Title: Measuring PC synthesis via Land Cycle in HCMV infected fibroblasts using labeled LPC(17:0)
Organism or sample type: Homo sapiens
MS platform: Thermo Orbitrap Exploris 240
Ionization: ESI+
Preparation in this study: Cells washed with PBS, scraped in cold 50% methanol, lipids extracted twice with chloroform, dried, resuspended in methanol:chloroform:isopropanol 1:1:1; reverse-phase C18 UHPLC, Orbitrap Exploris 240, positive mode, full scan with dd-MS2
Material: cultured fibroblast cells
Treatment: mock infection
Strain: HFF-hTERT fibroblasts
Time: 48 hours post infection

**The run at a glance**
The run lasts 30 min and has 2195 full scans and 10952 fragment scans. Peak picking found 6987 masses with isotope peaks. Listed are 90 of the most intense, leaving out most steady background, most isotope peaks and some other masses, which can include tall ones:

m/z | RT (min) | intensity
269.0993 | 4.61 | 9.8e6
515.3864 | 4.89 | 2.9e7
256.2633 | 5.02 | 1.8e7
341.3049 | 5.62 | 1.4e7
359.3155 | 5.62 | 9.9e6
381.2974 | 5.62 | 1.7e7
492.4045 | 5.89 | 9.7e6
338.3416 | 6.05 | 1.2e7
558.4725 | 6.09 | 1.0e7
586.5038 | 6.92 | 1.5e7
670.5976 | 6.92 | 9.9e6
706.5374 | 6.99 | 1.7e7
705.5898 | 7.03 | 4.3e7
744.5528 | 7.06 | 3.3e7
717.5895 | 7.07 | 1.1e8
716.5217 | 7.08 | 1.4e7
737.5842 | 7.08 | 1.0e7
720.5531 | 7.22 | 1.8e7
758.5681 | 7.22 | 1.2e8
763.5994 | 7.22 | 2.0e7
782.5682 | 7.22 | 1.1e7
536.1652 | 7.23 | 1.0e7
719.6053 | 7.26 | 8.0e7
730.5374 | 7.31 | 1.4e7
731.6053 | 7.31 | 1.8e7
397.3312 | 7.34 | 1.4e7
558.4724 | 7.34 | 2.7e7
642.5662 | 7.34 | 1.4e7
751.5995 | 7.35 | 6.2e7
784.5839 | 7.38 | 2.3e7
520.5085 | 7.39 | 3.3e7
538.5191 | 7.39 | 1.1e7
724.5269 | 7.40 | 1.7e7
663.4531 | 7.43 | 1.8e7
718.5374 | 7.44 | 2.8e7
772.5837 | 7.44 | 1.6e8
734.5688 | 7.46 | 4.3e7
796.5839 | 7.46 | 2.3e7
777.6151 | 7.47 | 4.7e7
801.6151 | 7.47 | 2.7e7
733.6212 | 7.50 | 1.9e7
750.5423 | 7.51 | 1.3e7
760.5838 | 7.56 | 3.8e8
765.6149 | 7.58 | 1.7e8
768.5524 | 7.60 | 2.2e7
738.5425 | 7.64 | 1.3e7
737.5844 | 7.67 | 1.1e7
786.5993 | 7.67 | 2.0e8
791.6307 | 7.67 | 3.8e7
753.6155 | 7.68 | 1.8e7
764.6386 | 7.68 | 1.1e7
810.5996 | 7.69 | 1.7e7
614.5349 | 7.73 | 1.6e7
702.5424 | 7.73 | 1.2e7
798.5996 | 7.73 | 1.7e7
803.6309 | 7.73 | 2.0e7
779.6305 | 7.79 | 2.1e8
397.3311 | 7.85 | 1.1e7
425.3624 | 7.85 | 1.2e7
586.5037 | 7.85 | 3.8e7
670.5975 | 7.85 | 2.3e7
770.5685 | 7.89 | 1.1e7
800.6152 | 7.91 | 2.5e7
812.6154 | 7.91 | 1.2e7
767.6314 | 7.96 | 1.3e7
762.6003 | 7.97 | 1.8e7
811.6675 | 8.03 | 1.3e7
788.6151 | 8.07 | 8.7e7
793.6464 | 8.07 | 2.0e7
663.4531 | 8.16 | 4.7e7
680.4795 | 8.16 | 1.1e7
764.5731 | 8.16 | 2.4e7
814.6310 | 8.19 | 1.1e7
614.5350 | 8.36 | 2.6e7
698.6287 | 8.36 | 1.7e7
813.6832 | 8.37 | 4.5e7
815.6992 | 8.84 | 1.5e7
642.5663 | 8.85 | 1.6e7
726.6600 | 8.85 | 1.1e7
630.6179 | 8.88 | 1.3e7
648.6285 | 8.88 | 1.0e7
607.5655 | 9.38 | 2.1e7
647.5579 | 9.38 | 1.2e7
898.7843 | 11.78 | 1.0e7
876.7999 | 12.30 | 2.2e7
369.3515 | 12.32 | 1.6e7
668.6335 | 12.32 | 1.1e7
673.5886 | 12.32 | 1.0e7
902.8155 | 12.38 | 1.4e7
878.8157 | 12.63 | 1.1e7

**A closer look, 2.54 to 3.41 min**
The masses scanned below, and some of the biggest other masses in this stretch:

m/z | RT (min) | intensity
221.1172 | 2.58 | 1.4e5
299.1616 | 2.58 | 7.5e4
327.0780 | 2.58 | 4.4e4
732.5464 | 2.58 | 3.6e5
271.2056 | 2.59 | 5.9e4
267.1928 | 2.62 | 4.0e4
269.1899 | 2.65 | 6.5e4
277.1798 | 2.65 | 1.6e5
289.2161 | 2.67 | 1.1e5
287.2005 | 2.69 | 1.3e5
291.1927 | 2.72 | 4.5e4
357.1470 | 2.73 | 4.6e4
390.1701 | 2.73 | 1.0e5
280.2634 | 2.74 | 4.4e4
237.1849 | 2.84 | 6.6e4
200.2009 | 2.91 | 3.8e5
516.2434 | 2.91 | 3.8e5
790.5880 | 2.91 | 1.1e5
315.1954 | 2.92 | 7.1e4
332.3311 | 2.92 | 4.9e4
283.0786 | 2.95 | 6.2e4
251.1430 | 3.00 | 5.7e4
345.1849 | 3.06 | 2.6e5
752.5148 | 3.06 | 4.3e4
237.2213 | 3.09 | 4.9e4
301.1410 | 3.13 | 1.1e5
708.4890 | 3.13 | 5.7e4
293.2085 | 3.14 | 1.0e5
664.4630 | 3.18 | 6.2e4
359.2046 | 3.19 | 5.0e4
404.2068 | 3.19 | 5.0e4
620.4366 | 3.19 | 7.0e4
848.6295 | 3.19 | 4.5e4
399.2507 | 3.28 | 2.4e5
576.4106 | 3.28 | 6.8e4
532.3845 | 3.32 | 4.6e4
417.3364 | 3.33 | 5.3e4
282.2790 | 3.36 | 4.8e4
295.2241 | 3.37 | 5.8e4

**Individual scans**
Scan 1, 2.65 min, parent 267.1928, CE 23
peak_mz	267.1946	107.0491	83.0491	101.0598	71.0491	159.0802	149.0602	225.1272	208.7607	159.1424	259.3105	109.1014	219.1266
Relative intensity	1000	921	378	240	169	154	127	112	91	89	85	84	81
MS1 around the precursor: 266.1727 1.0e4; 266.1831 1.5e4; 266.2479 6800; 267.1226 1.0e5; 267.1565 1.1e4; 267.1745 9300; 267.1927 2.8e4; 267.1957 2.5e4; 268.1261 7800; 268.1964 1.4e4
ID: Unknown. The spectrum may be mixed.

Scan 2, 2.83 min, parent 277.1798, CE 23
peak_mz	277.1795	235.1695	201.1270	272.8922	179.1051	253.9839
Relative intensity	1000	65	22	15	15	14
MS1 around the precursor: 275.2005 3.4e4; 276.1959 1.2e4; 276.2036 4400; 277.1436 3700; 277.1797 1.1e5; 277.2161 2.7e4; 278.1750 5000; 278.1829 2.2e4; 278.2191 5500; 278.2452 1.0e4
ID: Neutral losses: C2H2O to 235.1695. Fragment formulas: 235.1695 C15H23O2+, 201.1270 C14H17O+. [M+H]+ of C17H24O3; best candidate, uncertain: C=C1C(C2C(CCC(C)=O)C2(C)C)=CCC1OC(C)=O. Confidence 0.60. Class: Prenol lipids.
Possible structures for C17H24O3 [M+H]+ (probability):
- C=C1C(C2C(CCC(C)=O)C2(C)C)=CCC1OC(C)=O (60%)
- not listed (40%)

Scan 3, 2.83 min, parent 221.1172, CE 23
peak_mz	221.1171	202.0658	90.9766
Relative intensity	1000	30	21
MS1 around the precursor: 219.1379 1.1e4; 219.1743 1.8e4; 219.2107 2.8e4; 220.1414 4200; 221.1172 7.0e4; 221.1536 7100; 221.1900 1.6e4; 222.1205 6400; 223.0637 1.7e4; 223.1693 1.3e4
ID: Tentative composition C13H17O3+. A better scan would help confirm this.

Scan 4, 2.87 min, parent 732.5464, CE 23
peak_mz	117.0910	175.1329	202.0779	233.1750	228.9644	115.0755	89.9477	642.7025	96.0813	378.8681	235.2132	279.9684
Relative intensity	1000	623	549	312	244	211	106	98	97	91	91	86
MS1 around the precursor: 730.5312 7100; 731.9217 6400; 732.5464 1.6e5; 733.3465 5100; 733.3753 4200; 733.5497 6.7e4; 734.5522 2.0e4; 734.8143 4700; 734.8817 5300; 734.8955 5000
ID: [M+NH4]+ of C36H74O13; best candidate, uncertain: PPG (12), CC(O)COC(C)COC(C)COC(C)COC(C)COC(C)COC(C)COC(C)COC(C)COC(C)COC(C)COC(C)CO. Confidence 0.64. Class: Organooxygen compounds.
Possible structures for C36H74O13 [M+NH4]+ (probability):
- PPG (12), CC(O)COC(C)COC(C)COC(C)COC(C)COC(C)COC(C)COC(C)COC(C)COC(C)COC(C)COC(C)CO (64%)
- not listed (36%)

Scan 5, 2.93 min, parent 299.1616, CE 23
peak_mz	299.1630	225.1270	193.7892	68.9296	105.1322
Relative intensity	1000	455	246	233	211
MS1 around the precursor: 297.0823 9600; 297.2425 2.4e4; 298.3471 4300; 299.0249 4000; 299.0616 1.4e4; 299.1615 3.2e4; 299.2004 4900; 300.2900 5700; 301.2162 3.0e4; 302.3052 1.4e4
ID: Tentative composition C17H24NaO3+.

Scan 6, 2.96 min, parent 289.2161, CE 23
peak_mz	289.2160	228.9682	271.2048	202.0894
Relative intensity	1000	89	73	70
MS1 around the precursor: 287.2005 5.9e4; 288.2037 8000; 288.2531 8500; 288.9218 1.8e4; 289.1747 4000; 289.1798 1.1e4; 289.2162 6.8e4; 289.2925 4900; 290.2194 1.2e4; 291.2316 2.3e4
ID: Neutral losses: H2O to 271.2048. Tentative composition C19H29O2+.

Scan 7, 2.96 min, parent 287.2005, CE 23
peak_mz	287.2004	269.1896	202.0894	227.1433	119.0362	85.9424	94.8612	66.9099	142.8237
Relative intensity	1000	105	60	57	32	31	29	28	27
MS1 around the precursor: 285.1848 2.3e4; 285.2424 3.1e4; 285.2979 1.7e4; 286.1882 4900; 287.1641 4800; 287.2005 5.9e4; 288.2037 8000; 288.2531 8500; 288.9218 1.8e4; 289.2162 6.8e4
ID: Neutral losses: H2O to 269.1896. Assigned ions: 269.1896 C19H25O+, 227.1433 C16H19O+. C19H27O2+; most likely C19H26O2 as [M+H]+. No structure assigned.

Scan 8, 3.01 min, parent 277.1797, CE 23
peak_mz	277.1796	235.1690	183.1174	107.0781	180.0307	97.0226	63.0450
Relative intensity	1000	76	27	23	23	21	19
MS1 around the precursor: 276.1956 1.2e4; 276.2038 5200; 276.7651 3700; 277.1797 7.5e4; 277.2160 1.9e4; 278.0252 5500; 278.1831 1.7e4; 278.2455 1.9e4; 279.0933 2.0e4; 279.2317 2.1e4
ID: Neutral losses: C2H2O to 235.1690. Peaks explained: 235.1690 C15H23O2+, 183.1174 C14H15+. Tentative composition C17H25O3+. Confidence 0.83.

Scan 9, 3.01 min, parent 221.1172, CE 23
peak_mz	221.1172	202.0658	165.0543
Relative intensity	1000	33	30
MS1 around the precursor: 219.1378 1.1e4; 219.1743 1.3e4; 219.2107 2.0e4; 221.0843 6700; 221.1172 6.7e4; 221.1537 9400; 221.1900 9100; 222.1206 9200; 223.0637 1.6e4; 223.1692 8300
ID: Neutral losses: C4H8 to 165.0543. Tentative composition C13H17O3+. A better scan would help confirm this.

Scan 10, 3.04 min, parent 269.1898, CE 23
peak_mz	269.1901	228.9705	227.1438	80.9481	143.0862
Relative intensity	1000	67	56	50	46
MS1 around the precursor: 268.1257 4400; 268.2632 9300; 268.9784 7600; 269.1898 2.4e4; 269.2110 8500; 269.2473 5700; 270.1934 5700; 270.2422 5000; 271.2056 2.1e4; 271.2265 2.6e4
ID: Appears at about the same time as scan 7, which has this ion among its fragments, so it may be a piece formed before the scan. From this scan alone: Neutral losses: C3H6 to 227.1438. Tentative composition C19H25O+.

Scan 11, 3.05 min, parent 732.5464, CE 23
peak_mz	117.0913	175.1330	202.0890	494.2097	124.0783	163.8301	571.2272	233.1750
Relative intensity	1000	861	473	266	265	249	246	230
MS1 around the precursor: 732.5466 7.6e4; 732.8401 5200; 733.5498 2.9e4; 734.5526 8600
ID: Assigned product ions: 175.1330 C9H19O3+, 117.0913 C6H13O2+. [M+NH4]+ of C36H74O13; best candidate, uncertain: PPG (12), CC(O)COC(C)COC(C)COC(C)COC(C)COC(C)COC(C)COC(C)COC(C)COC(C)COC(C)COC(C)CO. Confidence 0.57.
Possible structures for C36H74O13 [M+NH4]+ (probability):
- PPG (12), CC(O)COC(C)COC(C)COC(C)COC(C)COC(C)COC(C)COC(C)COC(C)COC(C)COC(C)COC(C)CO (57%)
- not listed (43%)

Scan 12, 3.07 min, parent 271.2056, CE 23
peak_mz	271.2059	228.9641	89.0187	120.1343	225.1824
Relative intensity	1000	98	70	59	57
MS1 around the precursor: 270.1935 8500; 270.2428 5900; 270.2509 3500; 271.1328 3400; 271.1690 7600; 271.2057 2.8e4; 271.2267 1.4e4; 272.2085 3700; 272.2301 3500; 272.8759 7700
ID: Tentative composition C19H27O+. This ion alone may not settle the call. The spectrum may be mixed.

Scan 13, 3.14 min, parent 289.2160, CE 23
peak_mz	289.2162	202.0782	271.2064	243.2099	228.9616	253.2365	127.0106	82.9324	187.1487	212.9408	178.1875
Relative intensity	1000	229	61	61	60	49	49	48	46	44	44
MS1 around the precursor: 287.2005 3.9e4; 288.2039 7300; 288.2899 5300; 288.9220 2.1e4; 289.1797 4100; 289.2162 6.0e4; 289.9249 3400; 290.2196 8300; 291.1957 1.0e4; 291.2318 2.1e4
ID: Neutral losses: H2O to 271.2064, CH2O2 to 243.2099. Tentative composition C19H29O2+.

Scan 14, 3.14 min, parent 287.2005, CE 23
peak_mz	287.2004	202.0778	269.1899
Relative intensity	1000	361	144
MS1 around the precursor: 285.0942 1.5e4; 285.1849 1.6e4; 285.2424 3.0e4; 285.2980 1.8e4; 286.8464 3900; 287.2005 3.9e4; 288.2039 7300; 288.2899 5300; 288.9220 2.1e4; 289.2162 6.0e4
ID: Neutral losses: H2O to 269.1899. Tentative composition C19H27O2+. A better scan would help confirm this.

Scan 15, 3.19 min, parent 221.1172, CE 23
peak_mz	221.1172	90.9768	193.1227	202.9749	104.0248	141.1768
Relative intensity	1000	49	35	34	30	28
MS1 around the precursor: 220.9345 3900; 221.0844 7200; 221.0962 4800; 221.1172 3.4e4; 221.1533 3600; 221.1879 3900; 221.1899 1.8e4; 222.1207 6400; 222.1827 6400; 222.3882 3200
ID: Neutral losses: CO to 193.1227. Tentative composition C13H17O3+. The spectrum may be mixed.

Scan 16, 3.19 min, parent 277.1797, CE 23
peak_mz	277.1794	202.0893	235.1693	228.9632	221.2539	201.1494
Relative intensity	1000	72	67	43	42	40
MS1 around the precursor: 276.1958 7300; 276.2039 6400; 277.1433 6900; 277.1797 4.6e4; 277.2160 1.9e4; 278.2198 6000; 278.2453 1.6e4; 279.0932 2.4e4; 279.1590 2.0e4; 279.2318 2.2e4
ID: Neutral losses: C2H2O to 235.1693. Tentative composition C17H25O3+.

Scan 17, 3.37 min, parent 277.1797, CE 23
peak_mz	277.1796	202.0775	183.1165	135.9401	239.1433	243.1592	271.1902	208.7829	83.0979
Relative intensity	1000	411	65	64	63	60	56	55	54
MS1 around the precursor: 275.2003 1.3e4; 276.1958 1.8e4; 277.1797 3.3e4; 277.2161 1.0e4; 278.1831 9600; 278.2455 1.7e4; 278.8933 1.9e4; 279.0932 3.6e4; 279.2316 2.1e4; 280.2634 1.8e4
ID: Tentative composition C17H25O3+. A better scan would help confirm this.

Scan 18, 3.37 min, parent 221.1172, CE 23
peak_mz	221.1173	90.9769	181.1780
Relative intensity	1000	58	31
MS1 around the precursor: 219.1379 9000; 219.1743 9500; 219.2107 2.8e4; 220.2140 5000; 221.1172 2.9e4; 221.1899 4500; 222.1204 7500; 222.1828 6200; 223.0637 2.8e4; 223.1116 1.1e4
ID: Tentative composition C13H17O3+. A better scan would help confirm this.

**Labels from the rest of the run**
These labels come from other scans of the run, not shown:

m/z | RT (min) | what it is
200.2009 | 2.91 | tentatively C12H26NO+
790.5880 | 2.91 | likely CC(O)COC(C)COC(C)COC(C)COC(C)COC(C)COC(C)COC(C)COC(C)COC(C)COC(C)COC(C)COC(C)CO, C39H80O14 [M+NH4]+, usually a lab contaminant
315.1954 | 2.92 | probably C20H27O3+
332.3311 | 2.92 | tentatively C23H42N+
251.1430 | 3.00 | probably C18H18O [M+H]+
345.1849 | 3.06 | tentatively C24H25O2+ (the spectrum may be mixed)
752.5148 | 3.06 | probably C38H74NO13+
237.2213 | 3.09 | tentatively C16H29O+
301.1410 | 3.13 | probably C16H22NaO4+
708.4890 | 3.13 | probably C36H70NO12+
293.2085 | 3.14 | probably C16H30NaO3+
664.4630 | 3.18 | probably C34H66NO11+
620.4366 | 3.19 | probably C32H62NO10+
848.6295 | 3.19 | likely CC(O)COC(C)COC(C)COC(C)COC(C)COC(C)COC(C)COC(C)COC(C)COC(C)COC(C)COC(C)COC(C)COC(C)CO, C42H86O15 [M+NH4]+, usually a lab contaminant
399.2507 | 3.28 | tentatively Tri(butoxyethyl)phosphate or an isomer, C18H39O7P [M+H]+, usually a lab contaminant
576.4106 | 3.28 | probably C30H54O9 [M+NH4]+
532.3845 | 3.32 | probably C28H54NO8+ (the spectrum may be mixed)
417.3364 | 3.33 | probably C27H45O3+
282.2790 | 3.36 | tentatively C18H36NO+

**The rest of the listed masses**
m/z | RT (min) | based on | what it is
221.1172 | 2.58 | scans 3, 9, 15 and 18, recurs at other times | tentatively C13H17O3+ (perhaps background, or a peak's tail)
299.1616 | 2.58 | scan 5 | tentatively C17H24NaO3+
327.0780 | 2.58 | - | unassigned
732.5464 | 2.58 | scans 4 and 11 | tentatively PPG (12), C36H74O13 [M+NH4]+, usually a lab contaminant
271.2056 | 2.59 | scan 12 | tentatively C19H27O+ (the spectrum may be mixed)
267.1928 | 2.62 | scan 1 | unassigned
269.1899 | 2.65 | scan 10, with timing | C19H25O+, probably an in-source fragment of the molecule that gives 287.2005 (C19H26O2)
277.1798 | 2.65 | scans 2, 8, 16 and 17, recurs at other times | tentatively C=C1C(C2C(CCC(C)=O)C2(C)C)=CCC1OC(C)=O, C17H24O3 [M+H]+ (perhaps background, or a peak's tail)
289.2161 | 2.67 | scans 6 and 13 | tentatively C19H29O2+
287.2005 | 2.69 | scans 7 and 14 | probably C19H26O2 [M+H]+
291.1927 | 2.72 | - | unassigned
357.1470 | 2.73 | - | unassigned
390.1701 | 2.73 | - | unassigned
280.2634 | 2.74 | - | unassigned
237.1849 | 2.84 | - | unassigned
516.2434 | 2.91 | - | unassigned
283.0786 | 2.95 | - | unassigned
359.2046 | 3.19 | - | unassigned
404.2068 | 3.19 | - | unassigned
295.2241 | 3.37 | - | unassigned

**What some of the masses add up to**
- At 2.69 min, 2 masses probably come from one molecule, C19H26O2: 287.2005 [M+H]+ and 269.1899 fragment.